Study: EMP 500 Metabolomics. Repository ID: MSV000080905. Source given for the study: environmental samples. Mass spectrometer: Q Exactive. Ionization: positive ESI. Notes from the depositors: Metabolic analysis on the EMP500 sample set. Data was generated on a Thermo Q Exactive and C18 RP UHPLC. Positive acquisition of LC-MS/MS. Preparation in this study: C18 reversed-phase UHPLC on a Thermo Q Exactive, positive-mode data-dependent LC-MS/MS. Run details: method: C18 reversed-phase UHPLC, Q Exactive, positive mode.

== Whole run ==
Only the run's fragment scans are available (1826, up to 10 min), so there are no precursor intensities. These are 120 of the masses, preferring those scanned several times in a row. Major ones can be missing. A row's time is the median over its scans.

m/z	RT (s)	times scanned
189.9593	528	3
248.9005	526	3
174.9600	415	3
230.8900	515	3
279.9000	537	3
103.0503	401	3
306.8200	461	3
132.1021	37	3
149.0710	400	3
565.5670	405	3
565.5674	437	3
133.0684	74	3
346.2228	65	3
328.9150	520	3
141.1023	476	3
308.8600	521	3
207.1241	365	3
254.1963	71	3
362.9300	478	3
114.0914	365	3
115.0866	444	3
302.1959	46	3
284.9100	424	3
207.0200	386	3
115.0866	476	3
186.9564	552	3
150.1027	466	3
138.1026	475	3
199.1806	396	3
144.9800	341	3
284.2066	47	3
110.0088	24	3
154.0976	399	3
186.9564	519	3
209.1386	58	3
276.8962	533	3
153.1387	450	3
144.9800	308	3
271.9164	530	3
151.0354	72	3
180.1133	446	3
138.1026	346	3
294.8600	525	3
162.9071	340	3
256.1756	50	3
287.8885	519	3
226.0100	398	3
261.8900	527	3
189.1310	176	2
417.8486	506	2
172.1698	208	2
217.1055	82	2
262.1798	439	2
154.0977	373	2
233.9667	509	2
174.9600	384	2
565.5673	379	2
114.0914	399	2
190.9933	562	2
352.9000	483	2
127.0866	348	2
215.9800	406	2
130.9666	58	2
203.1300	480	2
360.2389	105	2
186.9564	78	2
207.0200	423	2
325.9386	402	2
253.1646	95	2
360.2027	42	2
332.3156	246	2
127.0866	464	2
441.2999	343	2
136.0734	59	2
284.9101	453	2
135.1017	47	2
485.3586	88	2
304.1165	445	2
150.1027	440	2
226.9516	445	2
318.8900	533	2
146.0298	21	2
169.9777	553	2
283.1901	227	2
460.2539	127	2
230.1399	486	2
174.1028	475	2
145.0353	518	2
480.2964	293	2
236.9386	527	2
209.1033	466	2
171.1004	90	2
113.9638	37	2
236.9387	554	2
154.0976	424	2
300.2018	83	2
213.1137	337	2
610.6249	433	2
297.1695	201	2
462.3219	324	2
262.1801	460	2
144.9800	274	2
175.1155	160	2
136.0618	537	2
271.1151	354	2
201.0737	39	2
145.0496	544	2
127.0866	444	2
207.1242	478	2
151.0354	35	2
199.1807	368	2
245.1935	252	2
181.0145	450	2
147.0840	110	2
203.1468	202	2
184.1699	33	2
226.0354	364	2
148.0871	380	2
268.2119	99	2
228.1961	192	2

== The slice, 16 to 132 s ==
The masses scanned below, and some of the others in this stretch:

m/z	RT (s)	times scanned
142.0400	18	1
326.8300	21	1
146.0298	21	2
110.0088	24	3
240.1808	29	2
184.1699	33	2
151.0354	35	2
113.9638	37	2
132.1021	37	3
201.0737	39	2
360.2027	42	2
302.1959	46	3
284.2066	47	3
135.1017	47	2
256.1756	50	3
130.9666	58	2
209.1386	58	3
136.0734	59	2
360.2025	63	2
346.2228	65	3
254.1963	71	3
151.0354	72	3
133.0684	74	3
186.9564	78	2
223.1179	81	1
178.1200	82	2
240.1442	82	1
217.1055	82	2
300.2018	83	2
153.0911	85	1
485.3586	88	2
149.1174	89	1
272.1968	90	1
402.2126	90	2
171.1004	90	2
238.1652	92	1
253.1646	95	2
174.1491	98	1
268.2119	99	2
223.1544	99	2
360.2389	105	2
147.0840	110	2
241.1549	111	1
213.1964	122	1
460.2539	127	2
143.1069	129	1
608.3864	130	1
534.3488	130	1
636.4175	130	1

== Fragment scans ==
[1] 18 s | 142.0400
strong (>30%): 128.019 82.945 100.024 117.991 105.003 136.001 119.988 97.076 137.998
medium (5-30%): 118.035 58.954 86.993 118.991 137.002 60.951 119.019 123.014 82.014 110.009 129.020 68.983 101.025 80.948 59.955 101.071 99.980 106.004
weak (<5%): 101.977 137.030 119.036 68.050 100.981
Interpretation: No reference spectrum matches. No formula scored well.

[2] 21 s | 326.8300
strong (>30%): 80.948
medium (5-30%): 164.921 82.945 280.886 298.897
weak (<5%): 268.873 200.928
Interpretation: Likely inorganic or metal-containing ion. Estimated probability 0.80.

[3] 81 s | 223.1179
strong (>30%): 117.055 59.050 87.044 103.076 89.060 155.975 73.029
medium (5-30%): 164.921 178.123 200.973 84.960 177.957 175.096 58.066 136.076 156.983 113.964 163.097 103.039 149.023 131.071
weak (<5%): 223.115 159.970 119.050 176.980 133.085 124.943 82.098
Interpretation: Ion C9H19O6+, likely [M+H]+ of C9H18O6; structure open. Estimated probability 0.99.
Assigned peaks: 59.050 C3H7O+ | 73.029 C3H5O2+ | 87.044 C4H7O2+ | 89.060 C4H9O2+ | 103.039 C4H7O3+ | 103.076 C5H11O2+ | 117.055 C5H9O3+ | 131.071 C6H11O3+ loss of C3H8O3 | 163.097 C7H15O4+ loss of C2H4O2 | 175.096 C8H15O4+ loss of CH4O2

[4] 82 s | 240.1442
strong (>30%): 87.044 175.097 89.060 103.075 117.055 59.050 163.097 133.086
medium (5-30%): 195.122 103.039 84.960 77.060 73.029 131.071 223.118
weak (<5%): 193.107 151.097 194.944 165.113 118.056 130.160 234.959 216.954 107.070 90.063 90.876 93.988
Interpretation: Appears at about the same time as scan 3, and together they fit one molecule, C9H18O6, as [M+H]+ there and [M+NH4]+ here. So this ion is probably C9H22NO6+.
Structure candidates for C9H18O6 [M+NH4]+, most likely first: 2-[2-[2-(2-hydroxyethoxy)ethoxy]ethoxy]ethyl formate, O=COCCOCCOCCOCCO: 0.32 | none of these: 0.68
Assigned peaks: 59.050 C3H7O+ | 73.029 C3H5O2+ | 77.060 C3H9O2+ | 87.044 C4H7O2+ | 89.060 C4H9O2+ | 103.039 C4H7O3+ | 103.075 C5H11O2+ | 117.055 C5H9O3+ | 131.071 C6H11O3+ | 133.086 C6H13O3+ | 163.097 C7H15O4+ loss of C2H7NO2 | 175.097 C8H15O4+ | 193.107 C8H17O5+ loss of CH5NO | 195.122 C8H19O5+ loss of CH3NO | 223.118 C9H19O6+ loss of NH3

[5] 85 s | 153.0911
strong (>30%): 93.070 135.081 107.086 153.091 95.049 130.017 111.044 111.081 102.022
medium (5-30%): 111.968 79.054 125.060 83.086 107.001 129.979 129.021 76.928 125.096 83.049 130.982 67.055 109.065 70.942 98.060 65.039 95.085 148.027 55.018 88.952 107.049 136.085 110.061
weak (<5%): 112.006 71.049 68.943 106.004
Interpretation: Ion formula C9H13O2+; adduct and structure open. Estimated probability 1.00.
Assigned peaks: 55.018 C3H3O+ loss of C6H10O | 65.039 C5H5+ loss of C4H8O2 | 67.055 C5H7+ loss of C4H6O2 | 71.049 C4H7O+ loss of C5H6O | 79.054 C6H7+ loss of C3H6O2 | 83.049 C5H7O+ loss of C4H6O | 83.086 C6H11+ loss of C3H2O2 | 93.070 C7H9+ loss of C2H4O2 | 95.049 C6H7O+ loss of C3H6O | 95.085 C7H11+ loss of C2H2O2 | 107.049 C7H7O+ loss of C2H6O | 107.086 C8H11+ loss of CH2O2 | 109.065 C7H9O+ loss of C2H4O | 111.044 C6H7O2+ loss of C3H6 | 111.081 C7H11O+ loss of C2H2O | 125.060 C7H9O2+ loss of C2H4 | 125.096 C8H13O+ loss of CO | 135.081 C9H11O+ loss of H2O | 153.091 C9H13O2+ (precursor)

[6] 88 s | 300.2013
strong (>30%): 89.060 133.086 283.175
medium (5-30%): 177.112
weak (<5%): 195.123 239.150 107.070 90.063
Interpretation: [M+NH4]+ of C12H26O7: Hexaethylene glycol, OCCOCCOCCOCCOCCOCCO. Estimated probability 0.95. Likely class: Organooxygen compounds.
Structure candidates for C12H26O7 [M+NH4]+, most likely first: Hexaethylene glycol, OCCOCCOCCOCCOCCOCCO: 0.95 | none of these: 0.05
Assigned peaks: 89.060 C4H9O2+ | 133.086 C6H13O3+ | 283.175 C12H27O7+ loss of NH3

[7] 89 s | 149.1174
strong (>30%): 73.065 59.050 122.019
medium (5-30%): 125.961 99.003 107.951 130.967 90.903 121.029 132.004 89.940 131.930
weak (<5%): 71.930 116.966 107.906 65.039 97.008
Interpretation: Ion C7H17O3+, likely [M+H]+ of C7H16O3; structure open. Estimated probability 0.94. Likely class: Organooxygen compounds.
Assigned peaks: 59.050 C3H7O+ loss of C4H10O2 | 73.065 C4H9O+ loss of C3H8O2

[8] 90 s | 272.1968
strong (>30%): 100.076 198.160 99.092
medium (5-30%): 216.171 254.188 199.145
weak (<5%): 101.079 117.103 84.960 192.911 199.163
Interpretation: Tentatively CCC(=O)NCCN(CCNC(=O)CC)C(=O)CC (C13H25N3O3, [M+H]+). Estimated probability 0.50. Likely class: Carboxylic acids and derivatives.
Structure candidates for C13H25N3O3 [M+H]+, most likely first: CCC(=O)NCCN(CCNC(=O)CC)C(=O)CC: 0.50 | none of these: 0.50
Assigned peaks: 99.092 C5H11N2+ | 100.076 C5H10NO+ | 198.160 C10H20N3O+ loss of C3H6O2 | 199.145 C10H19N2O2+ loss of C3H7NO | 216.171 C10H22N3O2+ loss of C3H4O

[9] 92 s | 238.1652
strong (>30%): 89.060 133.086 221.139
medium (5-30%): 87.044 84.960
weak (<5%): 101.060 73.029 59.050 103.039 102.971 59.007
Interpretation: Ion formula C10H24NO5+; adduct and structure open. Estimated probability 1.00. Likely class: Organooxygen compounds.
Assigned peaks: 87.044 C4H7O2+ | 89.060 C4H9O2+ | 101.060 C5H9O2+ | 133.086 C6H13O3+ | 221.139 C10H21O5+ loss of NH3

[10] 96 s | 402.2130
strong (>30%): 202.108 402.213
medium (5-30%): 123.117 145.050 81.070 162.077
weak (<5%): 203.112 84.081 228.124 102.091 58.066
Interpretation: Ion C19H32NO8+, likely [M+H]+ of C19H31NO8; structure open. Estimated probability 0.98. Likely class: Carboxylic acids and derivatives.
Structure candidates for C19H31NO8 [M+H]+, most likely first: CC1(C)CC(OC(=O)CCC(=O)O)CC(C)(C)N1CCOC(=O)CCC(=O)O (in silico): 0.22 | none of these: 0.78
Assigned peaks: 81.070 C6H9+ | 84.081 C5H10N+ | 123.117 C9H15+ | 145.050 C6H9O4+ | 162.077 C6H12NO4+ | 202.108 C9H16NO4+ | 228.124 C11H18NO4+ | 402.213 C19H32NO8+ (precursor)

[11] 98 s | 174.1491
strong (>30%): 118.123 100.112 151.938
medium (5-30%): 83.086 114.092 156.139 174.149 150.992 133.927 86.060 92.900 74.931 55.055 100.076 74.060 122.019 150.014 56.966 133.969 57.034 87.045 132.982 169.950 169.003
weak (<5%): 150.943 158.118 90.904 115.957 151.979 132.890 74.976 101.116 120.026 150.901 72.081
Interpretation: Ion C9H20NO2+, likely [M+H]+ of C9H19NO2; structure open. Estimated probability 0.98.
Assigned peaks: 55.055 C4H7+ | 57.034 C3H5O+ | 74.060 C3H8NO+ | 83.086 C6H11+ loss of C3H9NO2 | 86.060 C4H8NO+ loss of C5H12O | 87.045 C4H7O2+ loss of C5H13N | 100.076 C5H10NO+ loss of C4H10O | 100.112 C6H14N+ loss of C3H6O2 | 114.092 C6H12NO+ loss of C3H8O | 118.123 C6H16NO+ loss of C3H4O | 156.139 C9H18NO+ loss of H2O | 158.118 C8H16NO2+ loss of CH4 | 174.149 C9H20NO2+ (precursor)

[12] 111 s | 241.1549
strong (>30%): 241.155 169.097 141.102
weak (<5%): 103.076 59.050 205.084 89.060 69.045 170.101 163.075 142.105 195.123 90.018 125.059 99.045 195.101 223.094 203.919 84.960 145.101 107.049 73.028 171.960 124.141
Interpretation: Ion C12H21N2O3+, likely [M+H]+ of C12H20N2O3; structure open. Estimated probability 0.72.
Assigned peaks: 59.050 C3H7O+ | 103.076 C5H11O2+ | 141.102 C7H13N2O+ | 169.097 C8H13N2O2+ loss of C4H8O | 241.155 C12H21N2O3+ (precursor)

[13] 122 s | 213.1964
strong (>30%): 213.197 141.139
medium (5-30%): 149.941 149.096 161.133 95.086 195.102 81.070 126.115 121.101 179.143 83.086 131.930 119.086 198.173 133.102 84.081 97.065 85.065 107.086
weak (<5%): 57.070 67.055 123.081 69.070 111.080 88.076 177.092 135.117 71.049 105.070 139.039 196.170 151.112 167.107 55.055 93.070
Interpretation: Ion formula probably C12H25N2O+. Estimated probability 0.54.
Assigned peaks: 57.070 C4H9+ | 67.055 C5H7+ | 69.070 C5H9+ | 71.049 C4H7O+ | 81.070 C6H9+ | 83.086 C6H11+ | 84.081 C5H10N+ | 85.065 C5H9O+ | 88.076 C4H10NO+ | 95.086 C7H11+ | 97.065 C6H9O+ | 105.070 C8H9+ | 107.086 C8H11+ | 111.080 C7H11O+ | 121.101 C9H13+ | 135.117 C10H15+ | 141.139 C8H17N2+ loss of C4H8O | 213.197 C12H25N2O+ (precursor)

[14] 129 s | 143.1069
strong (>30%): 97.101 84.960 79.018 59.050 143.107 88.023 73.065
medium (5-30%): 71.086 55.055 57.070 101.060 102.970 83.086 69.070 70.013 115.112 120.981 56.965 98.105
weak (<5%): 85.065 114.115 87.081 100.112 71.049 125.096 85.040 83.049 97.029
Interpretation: Ion formula C8H15O2+; adduct and structure open. Estimated probability 1.00.
Structure candidates for C8H14O2 [M+H]+, most likely first: 4-ethyl-3,3,4-trimethyloxetan-2-one, CCC1(C)OC(=O)C1(C)C: 0.06 | 5-methyl-3-propan-2-yloxolan-2-one, CC1CC(C(C)C)C(=O)O1: 0.04 | 3,3,4,5-tetramethyloxolan-2-one, CC1OC(=O)C(C)(C)C1C: 0.03 | none of these: 0.87
Assigned peaks: 55.055 C4H7+ loss of C4H8O2 | 57.070 C4H9+ loss of C4H6O2 | 59.050 C3H7O+ loss of C5H8O | 69.070 C5H9+ loss of C3H6O2 | 71.086 C5H11+ loss of C3H4O2 | 73.065 C4H9O+ loss of C4H6O | 83.086 C6H11+ loss of C2H4O2 | 85.065 C5H9O+ loss of C3H6O | 97.101 C7H13+ loss of CH2O2 | 101.060 C5H9O2+ loss of C3H6 | 115.112 C7H15O+ loss of CO | 143.107 C8H15O2+ (precursor)

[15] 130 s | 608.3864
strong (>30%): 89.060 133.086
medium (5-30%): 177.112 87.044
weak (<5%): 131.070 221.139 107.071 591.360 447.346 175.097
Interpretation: [M+NH4]+ of C26H54O14. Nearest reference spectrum HO-PEG13-OH, C(COCCOCCOCCOCCOCCO)OCCOCCOCCOCCOCCOCCOCCO; the fit is partial, so an isomer is as likely.
Assigned peaks: 87.044 C4H7O2+ | 89.060 C4H9O2+ | 133.086 C6H13O3+ | 177.112 C8H17O4+ | 221.139 C10H21O5+

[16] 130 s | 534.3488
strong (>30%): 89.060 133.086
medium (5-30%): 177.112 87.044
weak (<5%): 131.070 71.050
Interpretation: Ion C23H52NO12+, likely [M+NH4]+ of C23H48O12; structure open. Estimated probability 0.99. Likely class: Organooxygen compounds.
Assigned peaks: 87.044 C4H7O2+ | 89.060 C4H9O2+ | 133.086 C6H13O3+ | 177.112 C8H17O4+

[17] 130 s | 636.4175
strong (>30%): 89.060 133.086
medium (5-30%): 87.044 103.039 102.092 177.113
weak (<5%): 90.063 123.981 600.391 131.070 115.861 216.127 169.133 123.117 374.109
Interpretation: Ion formula C28H62NO14+; adduct and structure open. Estimated probability 0.95. Likely class: Organooxygen compounds.
Assigned peaks: 87.044 C4H7O2+ | 89.060 C4H9O2+ | 103.039 C4H7O3+ | 133.086 C6H13O3+ | 177.113 C8H17O4+

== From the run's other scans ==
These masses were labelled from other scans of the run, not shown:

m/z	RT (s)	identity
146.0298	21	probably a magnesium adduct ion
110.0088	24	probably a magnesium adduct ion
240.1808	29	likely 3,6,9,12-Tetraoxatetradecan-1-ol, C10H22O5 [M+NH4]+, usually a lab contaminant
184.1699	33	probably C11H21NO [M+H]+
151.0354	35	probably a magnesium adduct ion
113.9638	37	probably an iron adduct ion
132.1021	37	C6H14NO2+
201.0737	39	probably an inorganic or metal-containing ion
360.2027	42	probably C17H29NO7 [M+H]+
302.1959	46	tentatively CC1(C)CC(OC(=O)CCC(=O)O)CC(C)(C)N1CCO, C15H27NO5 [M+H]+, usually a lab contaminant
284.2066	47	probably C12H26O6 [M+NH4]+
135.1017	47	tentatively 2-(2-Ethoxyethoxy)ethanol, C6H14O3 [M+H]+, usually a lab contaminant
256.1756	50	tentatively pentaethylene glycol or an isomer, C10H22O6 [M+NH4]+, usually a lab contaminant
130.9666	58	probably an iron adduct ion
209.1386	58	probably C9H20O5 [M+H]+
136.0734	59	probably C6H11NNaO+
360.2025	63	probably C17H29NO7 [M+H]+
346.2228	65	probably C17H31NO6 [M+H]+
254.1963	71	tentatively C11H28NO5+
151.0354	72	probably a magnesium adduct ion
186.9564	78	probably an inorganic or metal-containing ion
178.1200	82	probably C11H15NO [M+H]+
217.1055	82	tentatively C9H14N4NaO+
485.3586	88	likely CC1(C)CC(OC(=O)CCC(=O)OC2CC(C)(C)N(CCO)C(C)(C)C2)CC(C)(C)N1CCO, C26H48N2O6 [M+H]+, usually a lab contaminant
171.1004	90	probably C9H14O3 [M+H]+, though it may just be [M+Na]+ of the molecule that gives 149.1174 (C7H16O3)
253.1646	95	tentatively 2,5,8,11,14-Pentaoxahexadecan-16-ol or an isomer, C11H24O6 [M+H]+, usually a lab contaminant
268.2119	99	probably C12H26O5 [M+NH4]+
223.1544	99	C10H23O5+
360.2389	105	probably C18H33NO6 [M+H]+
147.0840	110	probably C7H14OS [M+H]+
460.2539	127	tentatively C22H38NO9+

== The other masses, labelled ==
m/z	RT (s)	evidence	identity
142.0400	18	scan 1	unknown
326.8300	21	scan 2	probably an inorganic or metal-containing ion
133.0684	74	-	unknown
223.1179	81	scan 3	probably C9H18O6 [M+H]+
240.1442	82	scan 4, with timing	probably [M+NH4]+ of the molecule that gives 223.1179 (C9H18O6)
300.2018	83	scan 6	Hexaethylene glycol, C12H26O7 [M+NH4]+, usually a lab contaminant
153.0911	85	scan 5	C9H13O2+
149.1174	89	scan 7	probably C7H16O3 [M+H]+
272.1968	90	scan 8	tentatively CCC(=O)NCCN(CCNC(=O)CC)C(=O)CC, C13H25N3O3 [M+H]+
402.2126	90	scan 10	probably C19H31NO8 [M+H]+
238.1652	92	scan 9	C10H24NO5+
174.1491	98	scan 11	probably C9H19NO2 [M+H]+
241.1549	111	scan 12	probably C12H20N2O3 [M+H]+
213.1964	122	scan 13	tentatively C12H25N2O+
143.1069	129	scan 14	C8H15O2+
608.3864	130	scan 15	tentatively HO-PEG13-OH or an isomer, C26H54O14 [M+NH4]+, usually a lab contaminant
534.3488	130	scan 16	probably C23H48O12 [M+NH4]+, in a PEG-type series, so probably a contaminant
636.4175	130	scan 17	C28H62NO14+, in a PEG-type series, so probably a contaminant

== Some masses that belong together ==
- At 81 s, 2 masses probably come from one molecule, C9H18O6: 223.1179 [M+H]+ and 240.1442 [M+NH4]+.